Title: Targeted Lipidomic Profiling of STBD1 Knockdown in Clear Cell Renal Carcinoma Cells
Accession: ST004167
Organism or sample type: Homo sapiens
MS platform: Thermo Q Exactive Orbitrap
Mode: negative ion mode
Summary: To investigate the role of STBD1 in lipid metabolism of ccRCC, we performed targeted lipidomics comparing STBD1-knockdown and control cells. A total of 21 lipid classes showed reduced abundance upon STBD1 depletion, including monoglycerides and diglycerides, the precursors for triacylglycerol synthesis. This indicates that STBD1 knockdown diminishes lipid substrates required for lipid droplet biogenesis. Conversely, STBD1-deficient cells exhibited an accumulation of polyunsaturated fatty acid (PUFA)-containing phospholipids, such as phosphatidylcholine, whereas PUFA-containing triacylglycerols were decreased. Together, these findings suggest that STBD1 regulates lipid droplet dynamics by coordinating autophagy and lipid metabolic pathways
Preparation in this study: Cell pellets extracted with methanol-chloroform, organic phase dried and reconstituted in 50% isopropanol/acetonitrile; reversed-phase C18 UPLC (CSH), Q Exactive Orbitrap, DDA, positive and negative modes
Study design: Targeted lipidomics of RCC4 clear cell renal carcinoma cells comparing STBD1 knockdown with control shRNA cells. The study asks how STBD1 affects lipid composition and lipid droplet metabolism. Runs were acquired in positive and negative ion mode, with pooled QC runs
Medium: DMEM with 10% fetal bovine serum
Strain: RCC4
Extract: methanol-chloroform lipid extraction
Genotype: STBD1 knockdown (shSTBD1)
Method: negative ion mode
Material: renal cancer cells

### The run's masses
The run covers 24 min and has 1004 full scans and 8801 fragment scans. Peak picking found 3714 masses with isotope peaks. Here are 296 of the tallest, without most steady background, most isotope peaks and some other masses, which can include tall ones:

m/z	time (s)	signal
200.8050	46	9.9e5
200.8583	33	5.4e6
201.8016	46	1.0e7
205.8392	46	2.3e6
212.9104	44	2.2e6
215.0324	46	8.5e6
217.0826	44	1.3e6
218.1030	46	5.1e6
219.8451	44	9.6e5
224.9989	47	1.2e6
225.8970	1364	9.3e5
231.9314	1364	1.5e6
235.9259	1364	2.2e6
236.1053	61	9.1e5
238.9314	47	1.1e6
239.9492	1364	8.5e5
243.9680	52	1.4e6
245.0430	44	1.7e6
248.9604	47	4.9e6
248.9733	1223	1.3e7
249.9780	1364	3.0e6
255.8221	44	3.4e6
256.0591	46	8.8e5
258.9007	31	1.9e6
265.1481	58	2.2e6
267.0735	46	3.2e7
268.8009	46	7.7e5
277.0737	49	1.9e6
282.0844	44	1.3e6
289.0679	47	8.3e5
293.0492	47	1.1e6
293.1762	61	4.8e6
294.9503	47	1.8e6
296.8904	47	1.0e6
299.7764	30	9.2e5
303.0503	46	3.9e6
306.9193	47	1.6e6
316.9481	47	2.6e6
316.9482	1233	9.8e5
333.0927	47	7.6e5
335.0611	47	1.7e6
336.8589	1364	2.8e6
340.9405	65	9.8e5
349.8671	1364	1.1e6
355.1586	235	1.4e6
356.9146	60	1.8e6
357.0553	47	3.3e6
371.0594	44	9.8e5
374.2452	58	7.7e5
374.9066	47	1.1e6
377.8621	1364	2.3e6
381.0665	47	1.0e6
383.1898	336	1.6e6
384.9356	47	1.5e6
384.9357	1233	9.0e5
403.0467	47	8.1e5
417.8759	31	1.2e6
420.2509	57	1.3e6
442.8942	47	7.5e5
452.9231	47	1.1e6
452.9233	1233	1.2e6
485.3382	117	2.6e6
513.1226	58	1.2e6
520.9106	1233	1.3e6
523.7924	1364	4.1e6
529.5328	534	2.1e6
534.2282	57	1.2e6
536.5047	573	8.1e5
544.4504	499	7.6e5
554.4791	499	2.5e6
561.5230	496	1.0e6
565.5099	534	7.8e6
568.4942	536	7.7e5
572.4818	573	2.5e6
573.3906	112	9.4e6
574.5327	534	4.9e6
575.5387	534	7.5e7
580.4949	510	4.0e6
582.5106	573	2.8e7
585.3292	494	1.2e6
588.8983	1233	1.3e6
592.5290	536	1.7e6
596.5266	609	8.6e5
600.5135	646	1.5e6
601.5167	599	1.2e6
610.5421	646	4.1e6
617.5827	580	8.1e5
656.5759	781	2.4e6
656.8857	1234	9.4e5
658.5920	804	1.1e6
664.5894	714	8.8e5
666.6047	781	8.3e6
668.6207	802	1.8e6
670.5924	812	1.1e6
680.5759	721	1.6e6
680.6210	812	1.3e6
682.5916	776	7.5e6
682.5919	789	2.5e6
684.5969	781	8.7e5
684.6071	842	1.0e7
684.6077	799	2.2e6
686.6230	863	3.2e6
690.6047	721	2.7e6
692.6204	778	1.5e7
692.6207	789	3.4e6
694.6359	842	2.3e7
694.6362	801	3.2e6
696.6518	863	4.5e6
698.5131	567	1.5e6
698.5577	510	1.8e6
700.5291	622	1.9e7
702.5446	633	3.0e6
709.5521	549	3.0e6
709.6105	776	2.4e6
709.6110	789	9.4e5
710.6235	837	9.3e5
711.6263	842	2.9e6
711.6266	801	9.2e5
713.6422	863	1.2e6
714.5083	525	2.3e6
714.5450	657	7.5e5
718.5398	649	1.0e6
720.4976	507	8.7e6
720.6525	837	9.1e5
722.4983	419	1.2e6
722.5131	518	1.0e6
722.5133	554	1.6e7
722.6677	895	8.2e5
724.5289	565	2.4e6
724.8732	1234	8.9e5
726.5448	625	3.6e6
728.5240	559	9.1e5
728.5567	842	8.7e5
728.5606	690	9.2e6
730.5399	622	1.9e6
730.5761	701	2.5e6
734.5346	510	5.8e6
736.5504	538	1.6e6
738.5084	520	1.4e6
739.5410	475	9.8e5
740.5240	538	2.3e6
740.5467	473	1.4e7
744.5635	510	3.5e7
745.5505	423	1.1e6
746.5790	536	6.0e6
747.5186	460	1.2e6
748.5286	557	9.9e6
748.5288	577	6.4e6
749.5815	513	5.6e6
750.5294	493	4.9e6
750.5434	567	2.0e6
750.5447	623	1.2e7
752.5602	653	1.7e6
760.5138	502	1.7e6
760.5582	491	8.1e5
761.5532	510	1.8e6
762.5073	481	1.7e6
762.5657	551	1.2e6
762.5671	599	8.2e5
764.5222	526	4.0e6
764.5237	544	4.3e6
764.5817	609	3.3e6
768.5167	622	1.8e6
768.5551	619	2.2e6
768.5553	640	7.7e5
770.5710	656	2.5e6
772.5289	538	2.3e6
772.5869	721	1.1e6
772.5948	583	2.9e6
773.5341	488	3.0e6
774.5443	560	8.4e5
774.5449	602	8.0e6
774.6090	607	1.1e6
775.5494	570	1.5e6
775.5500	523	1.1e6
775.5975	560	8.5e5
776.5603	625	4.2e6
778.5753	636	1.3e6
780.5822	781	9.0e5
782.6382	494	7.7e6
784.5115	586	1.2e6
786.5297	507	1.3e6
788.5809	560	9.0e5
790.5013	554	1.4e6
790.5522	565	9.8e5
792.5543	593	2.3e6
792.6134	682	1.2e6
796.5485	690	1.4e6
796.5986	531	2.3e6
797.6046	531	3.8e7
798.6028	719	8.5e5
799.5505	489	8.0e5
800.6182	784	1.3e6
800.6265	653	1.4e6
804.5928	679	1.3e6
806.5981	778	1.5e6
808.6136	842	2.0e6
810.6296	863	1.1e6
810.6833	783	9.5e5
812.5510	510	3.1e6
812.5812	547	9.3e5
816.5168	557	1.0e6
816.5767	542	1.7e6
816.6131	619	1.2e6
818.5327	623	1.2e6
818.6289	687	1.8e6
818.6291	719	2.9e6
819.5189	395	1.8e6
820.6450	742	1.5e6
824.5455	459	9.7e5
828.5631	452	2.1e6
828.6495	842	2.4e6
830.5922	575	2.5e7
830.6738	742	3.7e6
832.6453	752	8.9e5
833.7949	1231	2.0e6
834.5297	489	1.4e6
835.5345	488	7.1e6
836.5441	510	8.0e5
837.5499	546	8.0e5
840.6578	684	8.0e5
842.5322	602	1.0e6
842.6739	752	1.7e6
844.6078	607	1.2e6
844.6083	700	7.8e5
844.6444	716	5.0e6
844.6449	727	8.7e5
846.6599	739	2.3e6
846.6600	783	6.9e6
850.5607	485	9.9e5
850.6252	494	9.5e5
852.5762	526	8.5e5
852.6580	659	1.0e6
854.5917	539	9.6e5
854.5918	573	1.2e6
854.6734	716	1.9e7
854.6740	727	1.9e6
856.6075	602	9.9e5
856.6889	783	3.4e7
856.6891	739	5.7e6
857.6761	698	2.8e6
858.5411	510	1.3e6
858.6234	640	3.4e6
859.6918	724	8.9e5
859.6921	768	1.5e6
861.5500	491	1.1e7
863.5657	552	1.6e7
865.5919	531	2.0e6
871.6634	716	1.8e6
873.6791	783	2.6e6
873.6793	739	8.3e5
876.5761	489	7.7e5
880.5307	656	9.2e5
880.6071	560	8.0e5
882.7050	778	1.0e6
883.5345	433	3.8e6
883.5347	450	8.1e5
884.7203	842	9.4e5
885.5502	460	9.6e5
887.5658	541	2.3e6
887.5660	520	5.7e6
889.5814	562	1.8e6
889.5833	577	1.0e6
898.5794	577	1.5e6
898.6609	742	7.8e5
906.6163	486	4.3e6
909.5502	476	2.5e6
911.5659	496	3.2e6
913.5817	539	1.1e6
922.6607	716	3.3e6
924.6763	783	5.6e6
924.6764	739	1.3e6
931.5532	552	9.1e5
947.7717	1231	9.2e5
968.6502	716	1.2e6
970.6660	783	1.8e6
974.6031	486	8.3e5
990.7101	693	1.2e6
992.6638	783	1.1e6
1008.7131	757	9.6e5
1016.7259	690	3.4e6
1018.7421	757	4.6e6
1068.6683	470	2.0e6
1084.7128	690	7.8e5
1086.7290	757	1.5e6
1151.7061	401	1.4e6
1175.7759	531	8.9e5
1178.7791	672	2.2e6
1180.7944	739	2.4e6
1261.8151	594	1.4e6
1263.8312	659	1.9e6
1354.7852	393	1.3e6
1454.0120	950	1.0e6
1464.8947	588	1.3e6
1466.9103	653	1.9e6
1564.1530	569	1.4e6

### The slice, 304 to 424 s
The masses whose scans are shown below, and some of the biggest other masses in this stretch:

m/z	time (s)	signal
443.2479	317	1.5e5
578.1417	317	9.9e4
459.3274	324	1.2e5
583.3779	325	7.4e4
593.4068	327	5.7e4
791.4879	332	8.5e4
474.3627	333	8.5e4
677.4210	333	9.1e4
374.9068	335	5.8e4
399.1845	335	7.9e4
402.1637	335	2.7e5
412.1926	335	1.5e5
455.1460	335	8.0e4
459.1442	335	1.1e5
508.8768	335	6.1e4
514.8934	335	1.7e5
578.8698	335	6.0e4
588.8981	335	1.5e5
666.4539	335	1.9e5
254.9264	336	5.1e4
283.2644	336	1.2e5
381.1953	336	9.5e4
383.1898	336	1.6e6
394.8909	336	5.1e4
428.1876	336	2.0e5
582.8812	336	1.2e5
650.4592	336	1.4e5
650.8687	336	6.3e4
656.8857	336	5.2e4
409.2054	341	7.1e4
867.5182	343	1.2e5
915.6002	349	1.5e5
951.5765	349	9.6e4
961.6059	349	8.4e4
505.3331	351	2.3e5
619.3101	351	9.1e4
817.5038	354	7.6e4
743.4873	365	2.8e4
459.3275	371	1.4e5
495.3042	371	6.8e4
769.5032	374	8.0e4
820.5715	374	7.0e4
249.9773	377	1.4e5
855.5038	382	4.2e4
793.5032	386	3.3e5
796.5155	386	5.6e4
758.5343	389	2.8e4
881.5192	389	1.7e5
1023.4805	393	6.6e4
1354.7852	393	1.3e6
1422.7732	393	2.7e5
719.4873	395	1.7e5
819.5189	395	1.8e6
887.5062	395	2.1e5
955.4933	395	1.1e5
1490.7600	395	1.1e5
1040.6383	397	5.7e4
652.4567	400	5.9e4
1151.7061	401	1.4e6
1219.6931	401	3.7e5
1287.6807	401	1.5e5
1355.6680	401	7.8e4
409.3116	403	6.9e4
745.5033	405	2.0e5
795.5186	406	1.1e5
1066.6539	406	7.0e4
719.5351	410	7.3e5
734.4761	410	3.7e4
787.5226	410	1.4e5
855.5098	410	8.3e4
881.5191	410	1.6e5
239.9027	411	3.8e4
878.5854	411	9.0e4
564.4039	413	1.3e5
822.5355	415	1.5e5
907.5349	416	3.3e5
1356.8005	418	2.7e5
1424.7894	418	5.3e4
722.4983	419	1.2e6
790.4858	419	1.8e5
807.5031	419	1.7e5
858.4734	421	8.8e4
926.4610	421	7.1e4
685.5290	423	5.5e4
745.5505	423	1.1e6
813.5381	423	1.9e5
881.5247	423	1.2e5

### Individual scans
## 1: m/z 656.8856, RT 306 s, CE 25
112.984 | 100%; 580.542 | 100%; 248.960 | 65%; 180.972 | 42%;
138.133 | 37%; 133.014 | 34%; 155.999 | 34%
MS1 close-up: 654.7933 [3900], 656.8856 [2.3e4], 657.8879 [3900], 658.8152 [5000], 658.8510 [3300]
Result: Likely inorganic or metal-containing ion.

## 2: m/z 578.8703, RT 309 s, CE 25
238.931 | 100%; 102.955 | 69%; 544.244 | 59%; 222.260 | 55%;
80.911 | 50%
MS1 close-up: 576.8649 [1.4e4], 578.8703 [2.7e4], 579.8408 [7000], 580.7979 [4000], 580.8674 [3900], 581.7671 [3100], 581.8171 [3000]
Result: Likely inorganic or metal-containing ion.

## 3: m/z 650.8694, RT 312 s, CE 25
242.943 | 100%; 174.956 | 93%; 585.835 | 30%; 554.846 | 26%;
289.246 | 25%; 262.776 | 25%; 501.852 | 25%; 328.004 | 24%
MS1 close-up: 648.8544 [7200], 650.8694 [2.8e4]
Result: Likely inorganic or metal-containing ion.

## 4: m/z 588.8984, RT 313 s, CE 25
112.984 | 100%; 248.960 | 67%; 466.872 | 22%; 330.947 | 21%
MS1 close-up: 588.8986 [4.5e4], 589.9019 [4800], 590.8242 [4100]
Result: Likely inorganic or metal-containing ion.

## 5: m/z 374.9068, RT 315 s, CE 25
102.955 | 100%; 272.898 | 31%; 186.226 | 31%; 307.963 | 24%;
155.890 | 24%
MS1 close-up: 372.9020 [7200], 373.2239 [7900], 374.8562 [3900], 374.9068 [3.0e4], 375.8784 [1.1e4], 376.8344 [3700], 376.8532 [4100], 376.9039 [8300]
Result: Likely inorganic or metal-containing ion.

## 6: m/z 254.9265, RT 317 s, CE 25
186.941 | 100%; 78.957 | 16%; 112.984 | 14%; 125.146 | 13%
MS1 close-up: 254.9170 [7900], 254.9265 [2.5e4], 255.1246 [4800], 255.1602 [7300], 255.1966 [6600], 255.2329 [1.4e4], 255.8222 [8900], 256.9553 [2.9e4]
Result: Likely inorganic or metal-containing ion. This scan alone may not settle the call. The spectrum may be mixed.

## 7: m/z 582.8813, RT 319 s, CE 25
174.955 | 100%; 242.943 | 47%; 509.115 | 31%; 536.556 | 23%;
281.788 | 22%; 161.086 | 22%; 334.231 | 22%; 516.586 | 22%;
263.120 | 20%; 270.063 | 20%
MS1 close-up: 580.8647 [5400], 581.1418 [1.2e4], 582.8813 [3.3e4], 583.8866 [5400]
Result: Likely inorganic or metal-containing ion. This scan alone may not settle the call.

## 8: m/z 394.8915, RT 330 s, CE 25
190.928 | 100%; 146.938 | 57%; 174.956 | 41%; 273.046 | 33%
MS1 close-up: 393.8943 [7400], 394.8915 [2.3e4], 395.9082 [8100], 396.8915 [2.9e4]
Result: Likely inorganic or metal-containing ion.

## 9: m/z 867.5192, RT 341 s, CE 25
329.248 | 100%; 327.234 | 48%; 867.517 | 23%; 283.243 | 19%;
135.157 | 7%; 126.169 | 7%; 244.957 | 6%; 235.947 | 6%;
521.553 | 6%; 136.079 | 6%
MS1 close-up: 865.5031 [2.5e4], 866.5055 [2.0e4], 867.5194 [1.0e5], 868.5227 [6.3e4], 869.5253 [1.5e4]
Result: Ion C50H76O10P-, likely [M-H]- of C50H77O10P; structure open.
Assigned peaks: 283.243 = C21H31-; 327.234 = C22H31O2-; 329.248 = C22H33O2-; 867.517 = C50H76O10P- precursor

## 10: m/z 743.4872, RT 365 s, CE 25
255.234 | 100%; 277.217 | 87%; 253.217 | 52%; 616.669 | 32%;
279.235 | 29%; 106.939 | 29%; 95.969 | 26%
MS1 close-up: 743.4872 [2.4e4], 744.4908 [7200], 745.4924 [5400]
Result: Ion C40H72O10P-, likely [M-H]- of C40H73O10P; structure open. This scan alone may not settle the call.
Assigned peaks: 253.217 = C16H29O2-; 255.234 = C16H31O2-; 277.217 = C18H29O2-

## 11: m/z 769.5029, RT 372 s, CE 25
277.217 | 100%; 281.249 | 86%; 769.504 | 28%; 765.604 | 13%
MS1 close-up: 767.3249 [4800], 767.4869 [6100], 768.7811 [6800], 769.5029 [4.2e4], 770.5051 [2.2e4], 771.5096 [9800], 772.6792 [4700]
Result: Ion C42H74O10P-, likely [M-H]- of C42H75O10P; structure open. Class: Glycerophospholipids.
Assigned peaks: 277.217 = C18H29O2-; 281.249 = C18H33O2-; 769.504 = C42H74O10P- precursor

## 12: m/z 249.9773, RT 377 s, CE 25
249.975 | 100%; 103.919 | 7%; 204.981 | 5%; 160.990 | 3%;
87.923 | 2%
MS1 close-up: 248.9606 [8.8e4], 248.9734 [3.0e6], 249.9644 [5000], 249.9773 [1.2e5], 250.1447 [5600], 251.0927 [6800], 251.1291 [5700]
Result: Likely inorganic or metal-containing ion. This scan alone may not settle the call.

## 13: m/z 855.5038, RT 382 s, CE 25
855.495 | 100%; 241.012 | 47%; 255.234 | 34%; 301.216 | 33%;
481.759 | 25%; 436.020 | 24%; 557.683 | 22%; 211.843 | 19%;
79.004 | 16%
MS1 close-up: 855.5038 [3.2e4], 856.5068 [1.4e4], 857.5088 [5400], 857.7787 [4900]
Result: Level 3: PI 16:0_20:5 | C45H77O13P | [M-H]-. Double-bond positions are not determined.
Assigned peaks: 241.012 = C6H10O8P-; 855.495 = C45H76O13P- precursor

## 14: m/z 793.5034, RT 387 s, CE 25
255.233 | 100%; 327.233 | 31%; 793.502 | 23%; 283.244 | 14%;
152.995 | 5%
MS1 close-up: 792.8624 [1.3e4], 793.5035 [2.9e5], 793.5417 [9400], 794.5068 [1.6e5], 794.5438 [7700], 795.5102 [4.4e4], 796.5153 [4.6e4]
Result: PG 16:0_22:6, C44H75O10P, [M-H]-; phosphatidylglycerol (or its isomer BMP) by its class-specific fragments. Chain lengths come from the fragments; sn-positions and double-bond positions are open.
Assigned peaks: 152.995 = C3H6O5P-; 255.233 = C16H31O2-; 283.244 = C21H31-; 327.233 = C22H31O2-; 793.502 = C44H74O10P- precursor

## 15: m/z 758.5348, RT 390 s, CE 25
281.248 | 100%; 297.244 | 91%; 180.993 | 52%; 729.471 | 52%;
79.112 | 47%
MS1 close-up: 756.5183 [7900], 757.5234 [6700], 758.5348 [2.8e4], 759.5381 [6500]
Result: Tentative composition C41H77NO9P-.

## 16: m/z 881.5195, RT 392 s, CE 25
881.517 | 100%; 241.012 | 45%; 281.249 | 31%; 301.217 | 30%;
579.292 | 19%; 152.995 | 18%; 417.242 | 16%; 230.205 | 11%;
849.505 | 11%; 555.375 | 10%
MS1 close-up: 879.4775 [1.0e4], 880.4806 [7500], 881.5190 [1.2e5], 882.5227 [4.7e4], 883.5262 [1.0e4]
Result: Lipid: PI 18:1_20:5 (C47H79O13P, [M-H]-). Double-bond positions are not determined.
Assigned peaks: 152.995 = C3H6O5P-; 241.012 = C6H10O8P-; 281.249 = C18H33O2-; 301.217 = C20H29O2-; 881.517 = C47H78O13P- precursor

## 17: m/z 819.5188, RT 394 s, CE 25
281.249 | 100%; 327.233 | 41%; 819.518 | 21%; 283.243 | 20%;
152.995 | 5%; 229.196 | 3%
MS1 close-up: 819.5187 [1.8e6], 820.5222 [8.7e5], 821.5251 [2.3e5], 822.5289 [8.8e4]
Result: The fragments point to phosphatidylglycerol (or its isomer BMP): PG 18:1_22:6, C46H77O10P, [M-H]-. Chain lengths come from the fragments; sn-positions and double-bond positions are open.
Assigned peaks: 152.995 = C3H6O5P-; 281.249 = C18H33O2-; 283.243 = C21H31-; 327.233 = C22H31O2-; 819.518 = C46H76O10P- precursor

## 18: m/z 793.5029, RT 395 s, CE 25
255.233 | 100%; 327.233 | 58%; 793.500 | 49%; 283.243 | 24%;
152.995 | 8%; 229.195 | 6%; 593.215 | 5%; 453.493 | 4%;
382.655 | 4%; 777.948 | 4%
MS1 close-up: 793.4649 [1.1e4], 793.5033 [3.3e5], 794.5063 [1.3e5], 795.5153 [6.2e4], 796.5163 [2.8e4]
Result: Level 3: PG 16:0_22:6 | C44H75O10P | [M-H]-. Double-bond positions are not determined.
Assigned peaks: 152.995 = C3H6O5P-; 255.233 = C16H31O2-; 283.243 = C21H31-; 327.233 = C22H31O2-; 793.500 = C44H74O10P- precursor

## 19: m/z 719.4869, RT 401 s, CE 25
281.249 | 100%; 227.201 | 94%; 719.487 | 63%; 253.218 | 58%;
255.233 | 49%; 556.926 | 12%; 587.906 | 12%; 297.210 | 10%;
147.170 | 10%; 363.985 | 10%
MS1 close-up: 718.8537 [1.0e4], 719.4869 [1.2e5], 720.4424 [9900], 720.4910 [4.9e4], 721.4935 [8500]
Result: Ion C38H72O10P-, likely [M-H]- of C38H73O10P; structure open. Class: Glycerophospholipids.
Assigned peaks: 227.201 = C14H27O2-; 253.218 = C16H29O2-; 255.233 = C16H31O2-; 281.249 = C18H33O2-; 719.487 = C38H72O10P- precursor

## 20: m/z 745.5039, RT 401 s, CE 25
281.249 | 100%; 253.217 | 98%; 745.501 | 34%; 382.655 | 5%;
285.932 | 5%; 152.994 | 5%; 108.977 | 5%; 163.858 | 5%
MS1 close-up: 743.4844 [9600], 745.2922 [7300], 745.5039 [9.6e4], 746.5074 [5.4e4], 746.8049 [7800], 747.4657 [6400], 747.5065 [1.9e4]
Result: Ion C40H74O10P-, likely [M-H]- of C40H75O10P; structure open.
Assigned peaks: 253.217 = C16H29O2-; 281.249 = C18H33O2-; 745.501 = C40H74O10P- precursor

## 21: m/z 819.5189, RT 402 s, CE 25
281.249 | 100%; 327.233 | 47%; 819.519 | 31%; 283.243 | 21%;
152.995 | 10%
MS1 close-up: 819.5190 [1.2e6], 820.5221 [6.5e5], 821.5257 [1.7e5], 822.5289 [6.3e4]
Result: PG 18:1_22:6, C46H77O10P, [M-H]-; phosphatidylglycerol (or its isomer BMP) by its class-specific fragments.
Assigned peaks: 281.249 = C18H33O2-; 283.243 = C21H31-; 327.233 = C22H31O2-; 819.519 = C46H76O10P- precursor

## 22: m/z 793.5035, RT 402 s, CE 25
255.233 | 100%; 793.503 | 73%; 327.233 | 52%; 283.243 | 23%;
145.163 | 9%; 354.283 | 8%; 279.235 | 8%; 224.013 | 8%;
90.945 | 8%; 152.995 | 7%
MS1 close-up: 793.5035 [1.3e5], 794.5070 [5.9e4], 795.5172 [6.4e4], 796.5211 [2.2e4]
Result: PG 16:0_22:6, C44H75O10P, [M-H]-; phosphatidylglycerol (or its isomer BMP) by its class-specific fragments.
Assigned peaks: 255.233 = C16H31O2-; 283.243 = C21H31-; 327.233 = C22H31O2-; 793.503 = C44H74O10P- precursor

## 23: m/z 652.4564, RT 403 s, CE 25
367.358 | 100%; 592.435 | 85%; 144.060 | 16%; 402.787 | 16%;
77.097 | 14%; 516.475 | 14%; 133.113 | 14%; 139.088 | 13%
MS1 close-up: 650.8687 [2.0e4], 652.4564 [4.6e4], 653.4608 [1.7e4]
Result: [M+HCOO]- of LPC 24:0, C32H66NO7P (rule-based lipid annotation). The spectrum gives chain length, not branching or attachment site.
Assigned peaks: 367.358 = C24H47O2-; 592.435 = C31H63NO7P- (loss of C2H4O2)

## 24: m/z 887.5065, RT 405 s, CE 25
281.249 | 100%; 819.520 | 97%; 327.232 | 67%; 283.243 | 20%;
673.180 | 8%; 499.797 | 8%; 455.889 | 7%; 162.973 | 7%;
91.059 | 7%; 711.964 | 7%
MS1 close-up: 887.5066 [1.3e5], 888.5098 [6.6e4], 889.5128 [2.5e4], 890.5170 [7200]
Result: Appears at about the same time as scan 17, and together they fit one molecule, C46H77O10P, as [M-H]- there and [M-H+HCOONa]- here. That would make the ion C47H77NaO12P-.
Assigned peaks: 281.249 = C18H33O2-; 283.243 = C21H31-; 819.520 = C46H76O10P- (loss of CHNaO2)

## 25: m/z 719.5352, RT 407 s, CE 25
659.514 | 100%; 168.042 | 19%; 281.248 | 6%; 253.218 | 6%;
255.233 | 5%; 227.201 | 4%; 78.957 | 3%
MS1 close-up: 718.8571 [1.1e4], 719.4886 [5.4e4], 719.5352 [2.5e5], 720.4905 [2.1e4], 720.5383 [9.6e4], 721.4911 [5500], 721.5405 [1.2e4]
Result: sphingomyelin; SM 32:1;O2; C37H75N2O6P; [M+HCOO]-. Only the total of carbons and double bonds is known.
Assigned peaks: 168.042 = C4H11NO4P-; 227.201 = C14H27O2-; 253.218 = C16H29O2-; 255.233 = C16H31O2-; 281.248 = C18H33O2-; 659.514 = C36H72N2O6P- (loss of C2H4O2)

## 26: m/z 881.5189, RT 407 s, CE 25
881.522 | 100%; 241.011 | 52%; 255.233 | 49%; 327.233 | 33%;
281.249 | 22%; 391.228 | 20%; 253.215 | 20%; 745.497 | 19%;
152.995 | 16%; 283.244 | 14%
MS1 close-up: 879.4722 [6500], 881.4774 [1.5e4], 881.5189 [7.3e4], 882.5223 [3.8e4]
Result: PI 16:0_22:6, C47H79O13P, [M-H]-; phosphatidylinositol by its class-specific fragments.
Assigned peaks: 152.995 = C3H6O5P-; 241.011 = C6H10O8P-; 255.233 = C16H31O2-; 281.249 = C18H33O2-; 283.244 = C21H31-; 327.233 = C22H31O2-; 391.228 = C26H31O3-; 881.522 = C47H78O13P- precursor

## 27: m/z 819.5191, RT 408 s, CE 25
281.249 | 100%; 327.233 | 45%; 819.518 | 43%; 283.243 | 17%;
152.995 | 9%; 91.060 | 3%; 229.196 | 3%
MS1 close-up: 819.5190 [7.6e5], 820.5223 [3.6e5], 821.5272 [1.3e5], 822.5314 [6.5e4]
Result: PG 18:1_22:6, C46H77O10P, [M-H]-; phosphatidylglycerol (or its isomer BMP) by its class-specific fragments.
Assigned peaks: 281.249 = C18H33O2-; 283.243 = C21H31-; 327.233 = C22H31O2-; 819.518 = C46H76O10P- precursor

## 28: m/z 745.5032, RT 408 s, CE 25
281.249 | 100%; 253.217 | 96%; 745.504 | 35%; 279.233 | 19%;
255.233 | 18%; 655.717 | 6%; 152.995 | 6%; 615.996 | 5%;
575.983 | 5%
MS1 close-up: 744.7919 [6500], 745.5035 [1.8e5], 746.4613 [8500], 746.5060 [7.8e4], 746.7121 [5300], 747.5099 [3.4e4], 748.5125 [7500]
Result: Lipid: PG 16:1_18:1 (C40H75O10P, [M-H]-).
Assigned peaks: 253.217 = C16H29O2-; 255.233 = C16H31O2-; 279.233 = C18H31O2-; 281.249 = C18H33O2-; 745.504 = C40H74O10P- precursor

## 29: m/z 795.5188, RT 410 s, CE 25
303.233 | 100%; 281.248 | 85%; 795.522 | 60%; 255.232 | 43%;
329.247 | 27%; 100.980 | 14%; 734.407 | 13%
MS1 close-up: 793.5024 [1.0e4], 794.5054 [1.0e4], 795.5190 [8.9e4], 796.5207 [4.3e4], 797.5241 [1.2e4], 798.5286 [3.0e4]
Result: Tentative composition C44H76O10P-.
Assigned peaks: 255.232 = C16H31O2-; 281.248 = C18H33O2-; 303.233 = C20H31O2-; 795.522 = C44H76O10P- precursor

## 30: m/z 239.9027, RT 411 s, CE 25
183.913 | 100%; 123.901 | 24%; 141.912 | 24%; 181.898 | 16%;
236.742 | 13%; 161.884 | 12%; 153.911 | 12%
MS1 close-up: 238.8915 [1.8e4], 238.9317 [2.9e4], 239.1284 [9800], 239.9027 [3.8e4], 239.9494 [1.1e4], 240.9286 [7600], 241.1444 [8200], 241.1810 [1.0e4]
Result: Likely inorganic or metal-containing ion.

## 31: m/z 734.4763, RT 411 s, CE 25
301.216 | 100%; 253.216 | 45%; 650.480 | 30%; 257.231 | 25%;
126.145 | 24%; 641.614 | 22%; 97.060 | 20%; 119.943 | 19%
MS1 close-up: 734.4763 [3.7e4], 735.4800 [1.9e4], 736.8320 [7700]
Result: Tentative composition C41H69NO8P-. This scan alone may not settle the call.

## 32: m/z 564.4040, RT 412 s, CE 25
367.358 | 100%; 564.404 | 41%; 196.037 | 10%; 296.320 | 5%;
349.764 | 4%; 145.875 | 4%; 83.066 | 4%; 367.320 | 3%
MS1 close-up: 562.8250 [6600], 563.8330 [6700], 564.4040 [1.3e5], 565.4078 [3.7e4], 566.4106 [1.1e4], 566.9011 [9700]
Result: [M-H]- of LPE 24:0, C29H60NO7P (rule-based lipid annotation). Branching and the place of the chain on the backbone are not determined.
Assigned peaks: 196.037 = C5H11NO5P-; 367.358 = C24H47O2-; 564.404 = C29H59NO7P- precursor

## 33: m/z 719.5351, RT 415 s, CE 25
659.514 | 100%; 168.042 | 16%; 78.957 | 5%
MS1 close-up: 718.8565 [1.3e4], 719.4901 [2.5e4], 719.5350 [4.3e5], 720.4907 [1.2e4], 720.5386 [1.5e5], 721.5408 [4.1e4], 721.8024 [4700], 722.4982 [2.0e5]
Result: SM 32:1;O2, C37H75N2O6P, [M+HCOO]-; sphingomyelin by its class-specific fragments. Only the total of carbons and double bonds is known.
Assigned peaks: 168.042 = C4H11NO4P-; 659.514 = C36H72N2O6P- (loss of C2H4O2)

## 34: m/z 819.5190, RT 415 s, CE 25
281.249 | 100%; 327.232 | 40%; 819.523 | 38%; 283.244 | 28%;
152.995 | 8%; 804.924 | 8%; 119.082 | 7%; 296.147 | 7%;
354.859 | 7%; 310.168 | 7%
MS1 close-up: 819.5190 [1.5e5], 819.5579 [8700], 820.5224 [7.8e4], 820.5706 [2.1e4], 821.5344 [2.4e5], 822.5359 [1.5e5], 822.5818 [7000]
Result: Level 3: PG 18:1_22:6 | C46H77O10P | [M-H]-. Double-bond positions are not determined.
Assigned peaks: 152.995 = C3H6O5P-; 281.249 = C18H33O2-; 283.244 = C21H31-; 327.232 = C22H31O2-; 819.523 = C46H76O10P- precursor

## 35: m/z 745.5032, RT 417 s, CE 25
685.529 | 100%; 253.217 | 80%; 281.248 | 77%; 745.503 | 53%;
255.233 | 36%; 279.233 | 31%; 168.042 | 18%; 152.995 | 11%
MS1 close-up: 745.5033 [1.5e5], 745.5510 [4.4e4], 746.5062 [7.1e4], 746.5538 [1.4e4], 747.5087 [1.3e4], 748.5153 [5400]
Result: Lipid: PG 34:2 (C40H75O10P, [M-H]-). Sum composition; the individual chains are not resolved.
Assigned peaks: 152.995 = C3H6O5P-; 168.042 = C8H8O4-•; 253.217 = C16H29O2-; 255.233 = C16H31O2-; 279.233 = C18H31O2-; 281.248 = C18H33O2-; 745.503 = C40H74O10P- precursor

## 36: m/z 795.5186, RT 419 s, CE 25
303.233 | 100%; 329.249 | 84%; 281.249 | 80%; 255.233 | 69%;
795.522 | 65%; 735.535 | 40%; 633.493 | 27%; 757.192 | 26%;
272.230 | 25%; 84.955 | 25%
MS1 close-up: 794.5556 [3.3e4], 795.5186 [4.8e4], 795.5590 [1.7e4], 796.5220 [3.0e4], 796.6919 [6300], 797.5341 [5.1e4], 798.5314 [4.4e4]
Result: [M-H]- of PG 38:5, C44H77O10P (rule-based lipid annotation). Only the total of carbons and double bonds is known.
Assigned peaks: 255.233 = C16H31O2-; 281.249 = C18H33O2-; 303.233 = C20H31O2-; 329.249 = C22H33O2-; 795.522 = C44H76O10P- precursor

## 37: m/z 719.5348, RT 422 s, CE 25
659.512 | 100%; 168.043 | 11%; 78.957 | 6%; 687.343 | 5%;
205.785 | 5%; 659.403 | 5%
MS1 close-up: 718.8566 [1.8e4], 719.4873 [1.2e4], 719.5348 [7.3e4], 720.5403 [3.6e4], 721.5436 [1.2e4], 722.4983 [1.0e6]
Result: [M+HCOO]- of SM 32:1;O2, C37H75N2O6P (rule-based lipid annotation). Only the total of carbons and double bonds is known.
Assigned peaks: 168.043 = C4H11NO4P-; 659.512 = C36H72N2O6P- (loss of C2H4O2)

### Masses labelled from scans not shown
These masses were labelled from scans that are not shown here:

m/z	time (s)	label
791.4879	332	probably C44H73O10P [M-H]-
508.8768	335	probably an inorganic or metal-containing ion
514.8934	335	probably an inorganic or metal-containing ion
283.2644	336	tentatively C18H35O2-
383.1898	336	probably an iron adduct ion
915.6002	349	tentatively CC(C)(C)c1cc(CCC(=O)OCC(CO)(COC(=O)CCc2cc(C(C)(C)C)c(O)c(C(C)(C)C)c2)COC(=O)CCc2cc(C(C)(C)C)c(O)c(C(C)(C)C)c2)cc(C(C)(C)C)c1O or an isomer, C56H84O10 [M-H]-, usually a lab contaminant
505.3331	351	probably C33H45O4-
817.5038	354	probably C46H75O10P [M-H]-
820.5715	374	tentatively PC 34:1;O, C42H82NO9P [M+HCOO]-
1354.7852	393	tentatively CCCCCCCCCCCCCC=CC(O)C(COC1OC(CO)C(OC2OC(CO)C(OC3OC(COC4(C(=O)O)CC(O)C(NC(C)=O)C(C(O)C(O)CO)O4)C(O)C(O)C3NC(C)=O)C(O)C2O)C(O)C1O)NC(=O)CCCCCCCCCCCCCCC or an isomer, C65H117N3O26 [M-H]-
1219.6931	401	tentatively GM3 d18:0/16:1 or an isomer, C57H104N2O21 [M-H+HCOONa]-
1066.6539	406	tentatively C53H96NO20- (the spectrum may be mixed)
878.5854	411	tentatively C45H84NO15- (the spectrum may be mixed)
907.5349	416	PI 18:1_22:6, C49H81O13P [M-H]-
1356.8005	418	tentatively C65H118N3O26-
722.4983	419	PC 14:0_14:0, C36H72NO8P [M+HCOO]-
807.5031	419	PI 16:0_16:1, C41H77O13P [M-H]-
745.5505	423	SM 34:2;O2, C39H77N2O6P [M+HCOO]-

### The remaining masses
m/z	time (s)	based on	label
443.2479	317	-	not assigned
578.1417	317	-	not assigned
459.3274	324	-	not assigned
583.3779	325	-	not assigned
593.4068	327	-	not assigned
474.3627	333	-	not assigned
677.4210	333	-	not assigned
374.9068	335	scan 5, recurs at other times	probably an inorganic or metal-containing ion (perhaps background, or a peak's tail)
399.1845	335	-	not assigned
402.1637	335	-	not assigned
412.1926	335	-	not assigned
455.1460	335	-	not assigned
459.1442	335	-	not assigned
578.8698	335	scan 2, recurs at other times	probably an inorganic or metal-containing ion (perhaps background, or a peak's tail)
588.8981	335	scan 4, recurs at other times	probably an inorganic or metal-containing ion (perhaps background, or a peak's tail)
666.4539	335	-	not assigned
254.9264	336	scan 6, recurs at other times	probably an inorganic or metal-containing ion (perhaps background, or a peak's tail)
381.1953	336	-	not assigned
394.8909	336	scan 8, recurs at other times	probably an inorganic or metal-containing ion (perhaps background, or a peak's tail)
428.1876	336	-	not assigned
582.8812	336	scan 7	probably an inorganic or metal-containing ion
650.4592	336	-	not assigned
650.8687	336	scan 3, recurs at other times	probably an inorganic or metal-containing ion (perhaps background, or a peak's tail)
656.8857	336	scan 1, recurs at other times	probably an inorganic or metal-containing ion (perhaps background, or a peak's tail)
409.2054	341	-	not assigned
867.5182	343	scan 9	probably C50H77O10P [M-H]-
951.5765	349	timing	probably [M+Cl]- of the molecule that gives 915.6002 (C56H84O10), usually a lab contaminant
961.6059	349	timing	probably [M+HCOO]- of the molecule that gives 915.6002 (C56H84O10), usually a lab contaminant
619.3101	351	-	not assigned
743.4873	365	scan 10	probably C40H73O10P [M-H]-
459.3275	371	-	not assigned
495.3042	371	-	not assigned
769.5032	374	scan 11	probably C42H75O10P [M-H]-
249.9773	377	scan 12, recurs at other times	probably an inorganic or metal-containing ion (perhaps background, or a peak's tail)
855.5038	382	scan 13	PI 16:0_20:5, C45H77O13P [M-H]-
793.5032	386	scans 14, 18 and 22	PG 16:0_22:6 or its isomer BMP, C44H75O10P [M-H]-
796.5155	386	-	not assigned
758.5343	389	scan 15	tentatively C41H77NO9P-
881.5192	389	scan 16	PI 18:1_20:5, C47H79O13P [M-H]-
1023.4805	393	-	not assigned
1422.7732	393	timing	probably [M-H+HCOONa]- of the molecule that gives 1354.7852 (C65H117N3O26)
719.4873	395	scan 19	probably C38H73O10P [M-H]-
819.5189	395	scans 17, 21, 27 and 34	PG 18:1_22:6 or its isomer BMP, C46H77O10P [M-H]-
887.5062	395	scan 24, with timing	probably [M-H+HCOONa]- of the molecule that gives 819.5189 (PG 18:1_22:6 or its isomer BMP)
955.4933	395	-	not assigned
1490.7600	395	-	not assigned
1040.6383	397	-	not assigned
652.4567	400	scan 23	LPC 24:0, C32H66NO7P [M+HCOO]-
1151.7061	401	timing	probably [M-H]- of the molecule that gives 1219.6931 (tentatively GM3 d18:0/16:1 or an isomer)
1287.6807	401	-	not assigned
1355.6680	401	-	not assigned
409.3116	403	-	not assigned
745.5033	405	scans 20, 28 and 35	PG 16:1_18:1 or its isomer BMP, C40H75O10P [M-H]-
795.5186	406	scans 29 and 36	PG 38:5 or its isomer BMP, C44H77O10P [M-H]-
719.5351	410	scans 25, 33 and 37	SM 32:1;O2, C37H75N2O6P [M+HCOO]-
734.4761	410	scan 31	tentatively C41H69NO8P-
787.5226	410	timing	probably [M+HCOO+HCOONa]- of the molecule that gives 719.5351 (SM 32:1;O2)
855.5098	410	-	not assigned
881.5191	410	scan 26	PI 16:0_22:6, C47H79O13P [M-H]-
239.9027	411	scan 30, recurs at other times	probably an inorganic or metal-containing ion (perhaps background, or a peak's tail)
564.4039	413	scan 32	LPE 24:0, C29H60NO7P [M-H]-
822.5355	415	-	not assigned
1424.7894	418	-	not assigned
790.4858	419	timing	probably [M+HCOO+HCOONa]- of the molecule that gives 722.4983 (PC 14:0_14:0)
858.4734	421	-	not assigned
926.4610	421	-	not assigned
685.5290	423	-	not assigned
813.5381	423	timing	probably [M+HCOO+HCOONa]- of the molecule that gives 745.5505 (SM 34:2;O2)
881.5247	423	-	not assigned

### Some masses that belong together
- At 349 s, 3 masses probably come from one molecule, tentatively CC(C)(C)c1cc(CCC(=O)OCC(CO)(COC(=O)CCc2cc(C(C)(C)C)c(O)c(C(C)(C)C)c2)COC(=O)CCc2cc(C(C)(C)C)c(O)c(C(C)(C)C)c2)cc(C(C)(C)C)c1O or an isomer (C56H84O10), usually a lab contaminant: 915.6002 [M-H]-, 961.6059 [M+HCOO]- and 951.5765 [M+Cl]-.
- At 393 s, 2 masses probably come from one molecule, tentatively CCCCCCCCCCCCCC=CC(O)C(COC1OC(CO)C(OC2OC(CO)C(OC3OC(COC4(C(=O)O)CC(O)C(NC(C)=O)C(C(O)C(O)CO)O4)C(O)C(O)C3NC(C)=O)C(O)C2O)C(O)C1O)NC(=O)CCCCCCCCCCCCCCC or an isomer (C65H117N3O26): 1354.7852 [M-H]- and 1422.7732 [M-H+HCOONa]-.
- At 395 s, 2 masses probably come from one molecule, PG 18:1_22:6 or its isomer BMP (C46H77O10P): 819.5189 [M-H]- and 887.5062 [M-H+HCOONa]-.
- At 401 s, 2 masses probably come from one molecule, tentatively GM3 d18:0/16:1 or an isomer (C57H104N2O21): 1219.6931 [M-H+HCOONa]- and 1151.7061 [M-H]-.
- At 410 s, 2 masses probably come from one molecule, SM 32:1;O2 (C37H75N2O6P): 719.5351 [M+HCOO]- and 787.5226 [M+HCOO+HCOONa]-.
- At 419 s, 2 masses probably come from one molecule, PC 14:0_14:0 (C36H72NO8P): 722.4983 [M+HCOO]- and 790.4858 [M+HCOO+HCOONa]-.
- At 423 s, 2 masses probably come from one molecule, SM 34:2;O2 (C39H77N2O6P): 745.5505 [M+HCOO]- and 813.5381 [M+HCOO+HCOONa]-.